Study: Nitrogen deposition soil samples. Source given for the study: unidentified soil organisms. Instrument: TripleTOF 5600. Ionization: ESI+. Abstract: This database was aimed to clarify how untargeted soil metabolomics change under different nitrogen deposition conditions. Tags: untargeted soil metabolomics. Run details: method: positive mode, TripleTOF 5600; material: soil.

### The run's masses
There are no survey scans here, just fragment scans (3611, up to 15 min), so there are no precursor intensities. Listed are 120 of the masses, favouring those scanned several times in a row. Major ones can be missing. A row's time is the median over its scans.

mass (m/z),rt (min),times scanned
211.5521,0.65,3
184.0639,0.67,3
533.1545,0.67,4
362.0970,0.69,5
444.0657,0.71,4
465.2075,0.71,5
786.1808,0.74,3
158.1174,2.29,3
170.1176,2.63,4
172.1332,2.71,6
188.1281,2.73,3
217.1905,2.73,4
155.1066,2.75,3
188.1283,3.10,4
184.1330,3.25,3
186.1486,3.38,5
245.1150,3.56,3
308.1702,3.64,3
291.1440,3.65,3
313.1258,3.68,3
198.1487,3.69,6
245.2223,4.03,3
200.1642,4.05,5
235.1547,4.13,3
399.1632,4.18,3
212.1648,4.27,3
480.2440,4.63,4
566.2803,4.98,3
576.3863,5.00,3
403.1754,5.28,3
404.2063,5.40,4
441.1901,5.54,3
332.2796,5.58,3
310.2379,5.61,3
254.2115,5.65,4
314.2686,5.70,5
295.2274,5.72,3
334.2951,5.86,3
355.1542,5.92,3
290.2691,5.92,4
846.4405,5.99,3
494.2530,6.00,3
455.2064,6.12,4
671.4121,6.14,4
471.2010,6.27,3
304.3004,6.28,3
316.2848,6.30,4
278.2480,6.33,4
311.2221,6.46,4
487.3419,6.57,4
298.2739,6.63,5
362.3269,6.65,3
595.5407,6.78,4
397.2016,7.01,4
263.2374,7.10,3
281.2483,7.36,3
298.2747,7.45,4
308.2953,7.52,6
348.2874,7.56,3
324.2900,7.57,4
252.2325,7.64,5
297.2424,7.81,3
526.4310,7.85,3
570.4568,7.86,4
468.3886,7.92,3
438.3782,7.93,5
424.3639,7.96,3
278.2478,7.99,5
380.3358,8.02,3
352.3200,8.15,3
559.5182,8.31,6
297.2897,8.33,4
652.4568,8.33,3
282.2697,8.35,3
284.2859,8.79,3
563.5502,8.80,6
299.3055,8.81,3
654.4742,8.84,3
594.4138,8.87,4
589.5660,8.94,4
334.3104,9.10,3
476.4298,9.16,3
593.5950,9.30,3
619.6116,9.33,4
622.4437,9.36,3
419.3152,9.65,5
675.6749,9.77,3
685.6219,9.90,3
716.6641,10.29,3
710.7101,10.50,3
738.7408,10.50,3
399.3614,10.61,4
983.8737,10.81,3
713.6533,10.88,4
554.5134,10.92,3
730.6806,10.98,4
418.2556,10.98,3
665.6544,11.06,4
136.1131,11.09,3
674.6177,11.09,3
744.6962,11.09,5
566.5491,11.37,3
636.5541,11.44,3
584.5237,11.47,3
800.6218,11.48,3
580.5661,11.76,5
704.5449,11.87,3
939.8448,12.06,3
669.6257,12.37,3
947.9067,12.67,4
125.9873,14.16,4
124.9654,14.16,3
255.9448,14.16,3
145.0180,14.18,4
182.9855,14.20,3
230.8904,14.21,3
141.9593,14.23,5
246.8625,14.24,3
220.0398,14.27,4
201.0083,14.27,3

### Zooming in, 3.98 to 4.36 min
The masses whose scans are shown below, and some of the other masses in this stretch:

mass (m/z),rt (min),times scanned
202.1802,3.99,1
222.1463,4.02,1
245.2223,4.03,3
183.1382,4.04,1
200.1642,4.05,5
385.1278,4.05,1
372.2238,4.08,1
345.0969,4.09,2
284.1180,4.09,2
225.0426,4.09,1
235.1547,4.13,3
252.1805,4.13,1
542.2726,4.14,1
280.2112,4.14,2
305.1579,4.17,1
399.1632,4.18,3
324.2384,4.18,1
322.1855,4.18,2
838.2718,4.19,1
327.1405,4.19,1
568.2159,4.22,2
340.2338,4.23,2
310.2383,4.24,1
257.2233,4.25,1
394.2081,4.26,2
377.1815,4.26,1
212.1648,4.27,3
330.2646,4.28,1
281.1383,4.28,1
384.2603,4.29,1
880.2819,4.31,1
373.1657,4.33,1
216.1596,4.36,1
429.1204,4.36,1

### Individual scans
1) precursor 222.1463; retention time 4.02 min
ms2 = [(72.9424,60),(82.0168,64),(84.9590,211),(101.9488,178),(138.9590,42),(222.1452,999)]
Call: Ion formula C11H21NNaO2+; adduct and structure open. This ion alone may not settle the call.

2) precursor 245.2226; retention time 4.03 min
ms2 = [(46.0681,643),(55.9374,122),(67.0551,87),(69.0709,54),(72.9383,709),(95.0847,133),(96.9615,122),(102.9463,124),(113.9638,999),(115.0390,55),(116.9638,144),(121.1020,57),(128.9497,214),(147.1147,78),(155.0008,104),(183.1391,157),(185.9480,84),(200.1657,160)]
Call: Mass differences fit C2H7N to 200.1657. Small ions: 69.0709 C5H9+, 67.0551 C5H7+. No confident formula. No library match.

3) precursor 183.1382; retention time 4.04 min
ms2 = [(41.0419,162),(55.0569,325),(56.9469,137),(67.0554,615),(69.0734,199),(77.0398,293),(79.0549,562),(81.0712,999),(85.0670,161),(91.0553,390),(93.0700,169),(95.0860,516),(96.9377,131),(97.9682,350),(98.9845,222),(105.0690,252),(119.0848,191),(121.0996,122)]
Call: C11H19O2+; most likely C11H18O2 as [M+H]+. No structure assigned.
Peak formulas, by exact mass: m/z 67.0554 C5H7+; m/z 77.0398 C6H5+; m/z 79.0549 C6H7+; m/z 81.0712 C6H9+; m/z 91.0553 C7H7+; m/z 93.0700 C7H9+ loss of C4H10O2; m/z 95.0860 C7H11+ loss of C4H8O2; m/z 105.0690 C8H9+; m/z 119.0848 C9H11+

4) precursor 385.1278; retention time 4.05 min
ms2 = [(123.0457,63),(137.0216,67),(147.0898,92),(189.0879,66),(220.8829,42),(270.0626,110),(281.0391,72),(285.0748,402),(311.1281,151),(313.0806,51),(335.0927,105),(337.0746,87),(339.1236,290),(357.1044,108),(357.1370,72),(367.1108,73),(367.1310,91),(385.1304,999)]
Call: Tentative composition C21H21O7+.
Peak formulas, by exact mass: m/z 123.0457 C7H7O2+; m/z 285.0748 C16H13O5+; m/z 311.1281 C19H19O4+ loss of C2H2O3; m/z 335.0927 C20H15O5+; m/z 337.0746 C19H13O6+; m/z 339.1236 C20H19O5+ loss of CH2O2; m/z 357.1370 C20H21O6+ loss of CO; m/z 385.1304 C21H21O7+ (precursor)

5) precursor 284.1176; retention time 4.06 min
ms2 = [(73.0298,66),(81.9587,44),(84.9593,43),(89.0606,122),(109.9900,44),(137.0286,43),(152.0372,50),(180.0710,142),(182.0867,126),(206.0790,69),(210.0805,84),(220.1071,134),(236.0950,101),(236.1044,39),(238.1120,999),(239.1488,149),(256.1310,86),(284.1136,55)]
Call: Mass differences fit CH2O2 to 238.1120. Small ions: 89.0606 C4H9O2+, 73.0298 C3H5O2+. No confident formula. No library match.

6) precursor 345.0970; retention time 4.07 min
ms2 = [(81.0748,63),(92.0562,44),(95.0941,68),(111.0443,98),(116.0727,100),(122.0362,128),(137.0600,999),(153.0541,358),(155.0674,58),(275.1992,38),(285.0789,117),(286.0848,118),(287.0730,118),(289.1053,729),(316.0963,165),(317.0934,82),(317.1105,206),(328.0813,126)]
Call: Tentative composition C18H17O7+.
Peak formulas, by exact mass: m/z 111.0443 C6H7O2+; m/z 137.0600 C8H9O2+; m/z 153.0541 C8H9O3+; m/z 285.0789 C16H13O5+ loss of C2H4O2; m/z 289.1053 C16H17O5+ loss of C2O2

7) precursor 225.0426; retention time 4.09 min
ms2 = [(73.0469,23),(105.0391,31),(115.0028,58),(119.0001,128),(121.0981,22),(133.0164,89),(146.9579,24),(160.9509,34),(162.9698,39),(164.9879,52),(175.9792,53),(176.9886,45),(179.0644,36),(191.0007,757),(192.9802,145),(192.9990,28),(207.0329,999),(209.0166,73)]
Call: Reads as siloxane background ion.

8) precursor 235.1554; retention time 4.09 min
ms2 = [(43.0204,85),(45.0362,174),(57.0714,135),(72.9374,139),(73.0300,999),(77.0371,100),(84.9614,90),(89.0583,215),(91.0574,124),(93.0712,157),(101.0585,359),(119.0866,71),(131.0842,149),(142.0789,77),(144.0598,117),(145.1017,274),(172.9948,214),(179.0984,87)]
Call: C11H23O5+; most likely C11H22O5 as [M+H]+. No structure assigned. Likely class: Carboxylic acids and derivatives. A better scan would help confirm this.
Peak formulas, by exact mass: m/z 57.0714 C4H9+; m/z 73.0300 C3H5O2+; m/z 89.0583 C4H9O2+; m/z 93.0712 C7H9+; m/z 101.0585 C5H9O2+; m/z 119.0866 C9H11+; m/z 131.0842 C10H11+; m/z 145.1017 C11H13+
Ranked candidates for C11H22O5 [M+H]+: 2-[2-(2-butoxyethoxy)ethoxy]ethyl formate, CCCCOCCOCCOCCOC=O (33%); not listed (67%)

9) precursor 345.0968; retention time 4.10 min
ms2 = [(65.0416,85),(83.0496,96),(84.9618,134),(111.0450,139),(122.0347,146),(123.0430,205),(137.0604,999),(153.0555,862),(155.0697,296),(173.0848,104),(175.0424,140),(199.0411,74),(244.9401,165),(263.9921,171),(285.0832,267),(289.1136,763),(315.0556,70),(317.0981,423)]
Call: Tentative composition C18H17O7+. A better scan would help confirm this.
Peak formulas, by exact mass: m/z 83.0496 C5H7O+; m/z 111.0450 C6H7O2+; m/z 123.0430 C7H7O2+; m/z 137.0604 C8H9O2+; m/z 153.0555 C8H9O3+; m/z 155.0697 C8H11O3+; m/z 199.0411 C12H7O3+

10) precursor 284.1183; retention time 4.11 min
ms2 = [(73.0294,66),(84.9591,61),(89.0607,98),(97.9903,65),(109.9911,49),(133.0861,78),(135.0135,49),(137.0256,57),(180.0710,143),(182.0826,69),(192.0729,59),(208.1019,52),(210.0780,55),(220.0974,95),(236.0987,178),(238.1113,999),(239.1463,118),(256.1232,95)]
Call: Mass differences fit CH2O2 to 238.1113. Small ions: 89.0607 C4H9O2+, 73.0294 C3H5O2+. No confident formula. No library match.

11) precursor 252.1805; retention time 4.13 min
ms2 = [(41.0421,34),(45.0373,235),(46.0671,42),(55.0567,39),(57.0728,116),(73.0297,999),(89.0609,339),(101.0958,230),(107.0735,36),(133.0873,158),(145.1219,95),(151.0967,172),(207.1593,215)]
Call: [M+NH4]+ of C11H22O5; a weak lead is 2-[2-(2-butoxyethoxy)ethoxy]ethyl formate, CCCCOCCOCCOCCOC=O or something close to it.
Peak formulas, by exact mass: m/z 73.0297 C3H5O2+; m/z 89.0609 C4H9O2+; m/z 101.0958 C6H13O+; m/z 133.0873 C6H13O3+; m/z 145.1219 C8H17O2+; m/z 151.0967 C6H15O4+; m/z 207.1593 C10H23O4+ loss of CH3NO
Ranked candidates for C11H22O5 [M+NH4]+: 2-[2-(2-butoxyethoxy)ethoxy]ethyl formate, CCCCOCCOCCOCCOC=O (42%); not listed (58%)

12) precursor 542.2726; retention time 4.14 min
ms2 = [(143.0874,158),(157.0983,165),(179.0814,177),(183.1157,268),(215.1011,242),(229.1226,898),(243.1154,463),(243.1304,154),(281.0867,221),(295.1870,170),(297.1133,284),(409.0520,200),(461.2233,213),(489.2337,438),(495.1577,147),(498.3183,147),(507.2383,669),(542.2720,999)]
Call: Ion formula C30H40NO8+; adduct and structure open. A better scan would help confirm this.
Peak formulas, by exact mass: m/z 143.0874 C11H11+; m/z 183.1157 C14H15+; m/z 229.1226 C15H17O2+; m/z 243.1154 C19H15+; m/z 297.1133 C18H17O4+; m/z 507.2383 C30H35O7+ loss of H2O + NH3; m/z 542.2720 C30H40NO8+ (precursor)

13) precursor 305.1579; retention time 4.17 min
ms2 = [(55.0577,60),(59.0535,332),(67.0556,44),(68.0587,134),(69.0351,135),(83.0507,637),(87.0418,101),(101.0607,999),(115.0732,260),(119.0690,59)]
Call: Small ions: 119.0690 C5H11O3+, 83.0507 C5H7O+, 69.0351 C4H5O+. No confident formula. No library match.

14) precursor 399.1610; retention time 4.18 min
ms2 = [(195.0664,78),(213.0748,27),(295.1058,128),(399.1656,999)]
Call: C17H28NaO9+; most likely C17H28O9 as [M+Na]+. No structure assigned. A better scan would help confirm this.
Peak formulas, by exact mass: m/z 195.0664 C10H11O4+; m/z 295.1058 C11H19O9+; m/z 399.1656 C17H28NaO9+ (precursor)
Ranked candidates for C17H28O9 [M+Na]+: COC(=O)CC(C)OC(=O)CC(C)OC(=O)CC(C)OC(=O)CC(C)O (in silico) (18%); not listed (82%)

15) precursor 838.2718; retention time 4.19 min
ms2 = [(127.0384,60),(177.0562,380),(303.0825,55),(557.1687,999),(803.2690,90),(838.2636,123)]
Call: Tentative composition C38H48NO20+. A better scan would help confirm this.
Peak formulas, by exact mass: m/z 127.0384 C6H7O3+; m/z 177.0562 C10H9O3+
Ranked candidates for C38H44O20 [M+NH4]+: COc1cc(C=CC(=O)OCC2OC(COC(C)=O)(OC3OC(COC(C)=O)C(O)C(O)C3OC(C)=O)C(OC(=O)C=Cc3ccc(O)c(OC)c3)C2O)ccc1O (15%); not listed (85%)

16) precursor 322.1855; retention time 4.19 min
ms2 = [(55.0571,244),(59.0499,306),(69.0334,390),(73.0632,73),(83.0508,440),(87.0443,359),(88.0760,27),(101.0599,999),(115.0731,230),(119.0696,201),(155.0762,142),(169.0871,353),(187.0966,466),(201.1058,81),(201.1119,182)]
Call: C14H28NO7+; most likely C14H24O7 as [M+NH4]+. No structure assigned. Likely class: Carboxylic acids and derivatives.
Peak formulas, by exact mass: m/z 59.0499 C3H7O+; m/z 69.0334 C4H5O+; m/z 83.0508 C5H7O+; m/z 87.0443 C4H7O2+; m/z 101.0599 C5H9O2+; m/z 119.0696 C5H11O3+; m/z 169.0871 C9H13O3+; m/z 187.0966 C9H15O4+; m/z 201.1119 C10H17O4+
Ranked candidates for C14H24O7 [M+NH4]+: COC(=O)CC(C)OC(=O)CC(C)OC(=O)CC(C)OC (14%); CCC(CC(=O)OC(C)CC(=O)OC)OC(=O)CC(C)O (in silico) (3%); not listed (83%)

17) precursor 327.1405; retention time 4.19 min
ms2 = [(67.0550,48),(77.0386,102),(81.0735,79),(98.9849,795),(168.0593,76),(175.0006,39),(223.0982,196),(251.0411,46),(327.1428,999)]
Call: Elutes with scan 16, and the two masses fit one molecule, C14H24O7, as [M+NH4]+ there and [M+Na]+ here. That would make the ion C14H24NaO7+.
Peak formulas, by exact mass: m/z 67.0550 C5H7+; m/z 77.0386 C6H5+; m/z 223.0982 C12H15O4+; m/z 327.1428 C14H24NaO7+ (precursor)

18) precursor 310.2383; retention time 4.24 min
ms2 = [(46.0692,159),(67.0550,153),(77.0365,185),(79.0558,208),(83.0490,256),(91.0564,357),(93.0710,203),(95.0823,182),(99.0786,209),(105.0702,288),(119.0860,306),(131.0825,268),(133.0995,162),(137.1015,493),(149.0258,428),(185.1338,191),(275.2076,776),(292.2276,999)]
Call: Ion formula C18H32NO3+; adduct and structure open. Some main peaks are unassigned, so the spectrum may be mixed.

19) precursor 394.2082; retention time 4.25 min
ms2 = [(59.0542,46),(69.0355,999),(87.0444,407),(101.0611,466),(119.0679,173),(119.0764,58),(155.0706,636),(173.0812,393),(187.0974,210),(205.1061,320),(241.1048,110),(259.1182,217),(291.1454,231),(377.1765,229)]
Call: Elutes with scan 14, and the two masses fit one molecule, C17H28O9, as [M+Na]+ there and [M+NH4]+ here. The ion is then C17H32NO9+.
Peak formulas, by exact mass: m/z 87.0444 C4H7O2+; m/z 101.0611 C5H9O2+; m/z 155.0706 C8H11O3+; m/z 173.0812 C8H13O4+; m/z 187.0974 C9H15O4+; m/z 205.1061 C9H17O5+; m/z 259.1182 C12H19O6+; m/z 291.1454 C13H23O7+
Ranked candidates for C17H28O9 [M+NH4]+: COC(=O)CC(C)OC(=O)CC(C)OC(=O)CC(C)OC(=O)CC(C)O (in silico) (18%); not listed (82%)

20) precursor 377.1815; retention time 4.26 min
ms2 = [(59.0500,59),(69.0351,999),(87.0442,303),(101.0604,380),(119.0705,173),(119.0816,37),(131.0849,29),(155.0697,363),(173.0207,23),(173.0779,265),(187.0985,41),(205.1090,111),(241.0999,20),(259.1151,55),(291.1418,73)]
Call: Elutes with scan 14, and together they fit one molecule, C17H28O9, as [M+Na]+ there and [M+H]+ here. So this ion is probably C17H29O9+.
Peak formulas, by exact mass: m/z 59.0500 C3H7O+; m/z 69.0351 C4H5O+; m/z 87.0442 C4H7O2+; m/z 101.0604 C5H9O2+; m/z 119.0705 C5H11O3+; m/z 155.0697 C8H11O3+; m/z 187.0985 C9H15O4+; m/z 205.1090 C9H17O5+; m/z 291.1418 C13H23O7+ loss of C4H6O2
Ranked candidates for C17H28O9 [M+H]+: COC(=O)CC(C)OC(=O)CC(C)OC(=O)CC(C)OC(=O)CC(C)O (in silico) (15%); COC(C)CC(=O)OC(C)CC(=O)OC(C)CC(=O)OC(C)CC(=O)O (in silico) (3%); not listed (82%)

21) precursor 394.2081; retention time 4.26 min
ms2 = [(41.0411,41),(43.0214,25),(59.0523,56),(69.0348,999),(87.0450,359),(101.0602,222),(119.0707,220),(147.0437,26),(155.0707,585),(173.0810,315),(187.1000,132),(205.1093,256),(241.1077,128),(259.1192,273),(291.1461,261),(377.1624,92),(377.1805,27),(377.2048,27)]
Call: Appears at about the same time as scan 14, and the two masses fit one molecule, C17H28O9, as [M+Na]+ there and [M+NH4]+ here. The ion is then C17H32NO9+.
Peak formulas, by exact mass: m/z 69.0348 C4H5O+; m/z 87.0450 C4H7O2+; m/z 101.0602 C5H9O2+; m/z 119.0707 C5H11O3+; m/z 155.0707 C8H11O3+; m/z 173.0810 C8H13O4+; m/z 205.1093 C9H17O5+; m/z 259.1192 C12H19O6+; m/z 291.1461 C13H23O7+
Ranked candidates for C17H28O9 [M+NH4]+: COC(=O)CC(C)OC(=O)CC(C)OC(=O)CC(C)OC(=O)CC(C)O (in silico) (18%); not listed (82%)

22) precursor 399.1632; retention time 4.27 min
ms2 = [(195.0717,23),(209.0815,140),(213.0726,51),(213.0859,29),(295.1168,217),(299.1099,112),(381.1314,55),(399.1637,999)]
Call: C17H28NaO9+; most likely C17H28O9 as [M+Na]+. No structure assigned.
Peak formulas, by exact mass: m/z 209.0815 C11H13O4+; m/z 213.0726 C8H14NaO5+; m/z 299.1099 C12H20NaO7+; m/z 399.1637 C17H28NaO9+ (precursor)
Ranked candidates for C17H28O9 [M+Na]+: COC(=O)CC(C)OC(=O)CC(C)OC(=O)CC(C)OC(=O)CC(C)O (in silico) (20%); not listed (80%)

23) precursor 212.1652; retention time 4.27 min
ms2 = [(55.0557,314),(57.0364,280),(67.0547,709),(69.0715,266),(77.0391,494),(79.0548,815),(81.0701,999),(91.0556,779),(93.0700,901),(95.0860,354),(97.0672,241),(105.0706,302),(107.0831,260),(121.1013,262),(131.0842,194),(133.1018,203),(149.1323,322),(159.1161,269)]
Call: Ion formula C12H22NO2+; adduct and structure open.
Peak formulas, by exact mass: m/z 55.0557 C4H7+; m/z 67.0547 C5H7+; m/z 69.0715 C5H9+; m/z 77.0391 C6H5+; m/z 79.0548 C6H7+; m/z 81.0701 C6H9+; m/z 91.0556 C7H7+; m/z 93.0700 C7H9+; m/z 95.0860 C7H11+; m/z 105.0706 C8H9+; m/z 121.1013 C9H13+ loss of C3H9NO2; m/z 131.0842 C10H11+; m/z 133.1018 C10H13+; m/z 149.1323 C11H17+ loss of CH5NO2; m/z 159.1161 C12H15+ loss of 2 H2O + NH3

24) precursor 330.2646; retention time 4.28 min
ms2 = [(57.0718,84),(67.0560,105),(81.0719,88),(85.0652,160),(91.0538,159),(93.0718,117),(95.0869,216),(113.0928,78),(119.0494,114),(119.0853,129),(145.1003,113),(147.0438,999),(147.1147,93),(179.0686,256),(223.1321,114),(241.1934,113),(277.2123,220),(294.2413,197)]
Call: Tentative composition C18H36NO4+.

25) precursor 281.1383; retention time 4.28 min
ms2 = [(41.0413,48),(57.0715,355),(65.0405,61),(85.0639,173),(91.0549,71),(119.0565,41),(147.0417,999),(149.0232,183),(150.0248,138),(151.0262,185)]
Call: C15H21O5+; most likely C15H20O5 as [M+H]+. No structure assigned. Some main peaks are unassigned, so the spectrum may be mixed.

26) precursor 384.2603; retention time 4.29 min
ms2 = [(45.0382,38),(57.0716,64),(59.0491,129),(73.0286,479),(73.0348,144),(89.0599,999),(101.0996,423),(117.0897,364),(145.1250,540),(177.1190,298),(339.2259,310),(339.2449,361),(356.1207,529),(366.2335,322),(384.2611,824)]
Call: Small ions: 89.0599 C4H9O2+, 73.0286 C3H5O2+, 59.0491 C3H7O+, 57.0716 C4H9+. No confident formula. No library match.

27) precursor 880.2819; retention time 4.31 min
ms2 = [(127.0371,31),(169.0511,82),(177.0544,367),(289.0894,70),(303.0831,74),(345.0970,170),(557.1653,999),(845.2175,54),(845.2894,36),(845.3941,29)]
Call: [M+NH4]+ of C40H46O21; a weak lead is COc1cc(C=CC(=O)OCC2OC(COC(C)=O)(OC3OC(COC(C)=O)C(OC(C)=O)C(O)C3OC(C)=O)C(OC(=O)C=Cc3ccc(O)c(OC)c3)C2O)ccc1O or something close to it.
Peak formulas, by exact mass: m/z 169.0511 C8H9O4+; m/z 177.0544 C10H9O3+; m/z 345.0970 C18H17O7+; m/z 557.1653 C28H29O12+

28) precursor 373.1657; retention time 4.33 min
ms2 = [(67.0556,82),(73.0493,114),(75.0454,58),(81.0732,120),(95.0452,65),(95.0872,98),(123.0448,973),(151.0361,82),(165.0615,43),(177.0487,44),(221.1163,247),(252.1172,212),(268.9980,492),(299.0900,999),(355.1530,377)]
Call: C21H25O6+; most likely C21H24O6 as [M+H]+. No structure assigned.
Peak formulas, by exact mass: m/z 67.0556 C5H7+; m/z 75.0454 C3H7O2+; m/z 95.0872 C7H11+; m/z 123.0448 C7H7O2+; m/z 221.1163 C13H17O3+; m/z 299.0900 C17H15O5+ loss of C4H10O; m/z 355.1530 C21H23O5+ loss of H2O

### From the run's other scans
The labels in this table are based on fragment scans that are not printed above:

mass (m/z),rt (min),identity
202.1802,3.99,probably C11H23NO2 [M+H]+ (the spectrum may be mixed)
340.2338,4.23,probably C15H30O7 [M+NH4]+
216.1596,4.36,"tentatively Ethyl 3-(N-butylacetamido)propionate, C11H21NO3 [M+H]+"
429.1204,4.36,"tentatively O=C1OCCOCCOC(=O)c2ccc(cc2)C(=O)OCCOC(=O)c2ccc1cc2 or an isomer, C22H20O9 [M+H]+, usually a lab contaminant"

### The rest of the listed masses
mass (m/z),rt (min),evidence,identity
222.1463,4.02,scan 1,probably C11H21NNaO2+
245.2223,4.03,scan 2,not assigned
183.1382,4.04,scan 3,probably C11H18O2 [M+H]+
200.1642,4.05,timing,probably [M+NH4]+ of the molecule that gives 183.1382 (C11H18O2)
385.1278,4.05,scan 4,tentatively C21H21O7+
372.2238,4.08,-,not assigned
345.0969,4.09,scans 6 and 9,tentatively C18H17O7+
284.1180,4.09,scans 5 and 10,not assigned
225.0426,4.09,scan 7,probably a siloxane background ion
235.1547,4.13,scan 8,probably C11H22O5 [M+H]+
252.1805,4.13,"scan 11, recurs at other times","tentatively 2-[2-(2-butoxyethoxy)ethoxy]ethyl formate or an isomer, C11H22O5 [M+NH4]+, usually a lab contaminant (perhaps background, or a peak's tail)"
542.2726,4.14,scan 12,probably C30H40NO8+
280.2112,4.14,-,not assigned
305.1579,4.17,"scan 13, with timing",probably [M+H]+ of the molecule that gives 322.1855 (C14H24O7)
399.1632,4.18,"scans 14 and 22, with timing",probably [M+Na]+ of the molecule that gives 377.1815 (C17H28O9)
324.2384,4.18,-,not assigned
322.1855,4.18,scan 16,probably C14H24O7 [M+NH4]+
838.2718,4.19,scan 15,tentatively C38H48NO20+
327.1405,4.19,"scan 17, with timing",probably [M+Na]+ of the molecule that gives 322.1855 (C14H24O7)
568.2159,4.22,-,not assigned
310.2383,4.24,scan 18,probably C18H32NO3+ (the spectrum may be mixed)
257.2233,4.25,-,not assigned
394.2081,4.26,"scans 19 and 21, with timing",probably [M+NH4]+ of the molecule that gives 377.1815 (C17H28O9)
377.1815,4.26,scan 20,probably C17H28O9 [M+H]+
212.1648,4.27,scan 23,C12H22NO2+
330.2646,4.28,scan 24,tentatively C18H36NO4+
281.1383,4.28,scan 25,probably C15H20O5 [M+H]+ (the spectrum may be mixed)
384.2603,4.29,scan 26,not assigned
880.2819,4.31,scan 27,"tentatively COc1cc(C=CC(=O)OCC2OC(COC(C)=O)(OC3OC(COC(C)=O)C(OC(C)=O)C(O)C3OC(C)=O)C(OC(=O)C=Cc3ccc(O)c(OC)c3)C2O)ccc1O or an isomer, C40H46O21 [M+NH4]+"
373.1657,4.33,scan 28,probably C21H24O6 [M+H]+

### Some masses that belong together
- At 4.04 min, 2 masses probably come from one molecule, C11H18O2: 183.1382 [M+H]+ and 200.1642 [M+NH4]+.
- At 4.18 min, 3 masses probably come from one molecule, C14H24O7: 322.1855 [M+NH4]+, 305.1579 [M+H]+ and 327.1405 [M+Na]+.
- At 4.26 min, 3 masses probably come from one molecule, C17H28O9: 377.1815 [M+H]+, 399.1632 [M+Na]+ and 394.2081 [M+NH4]+.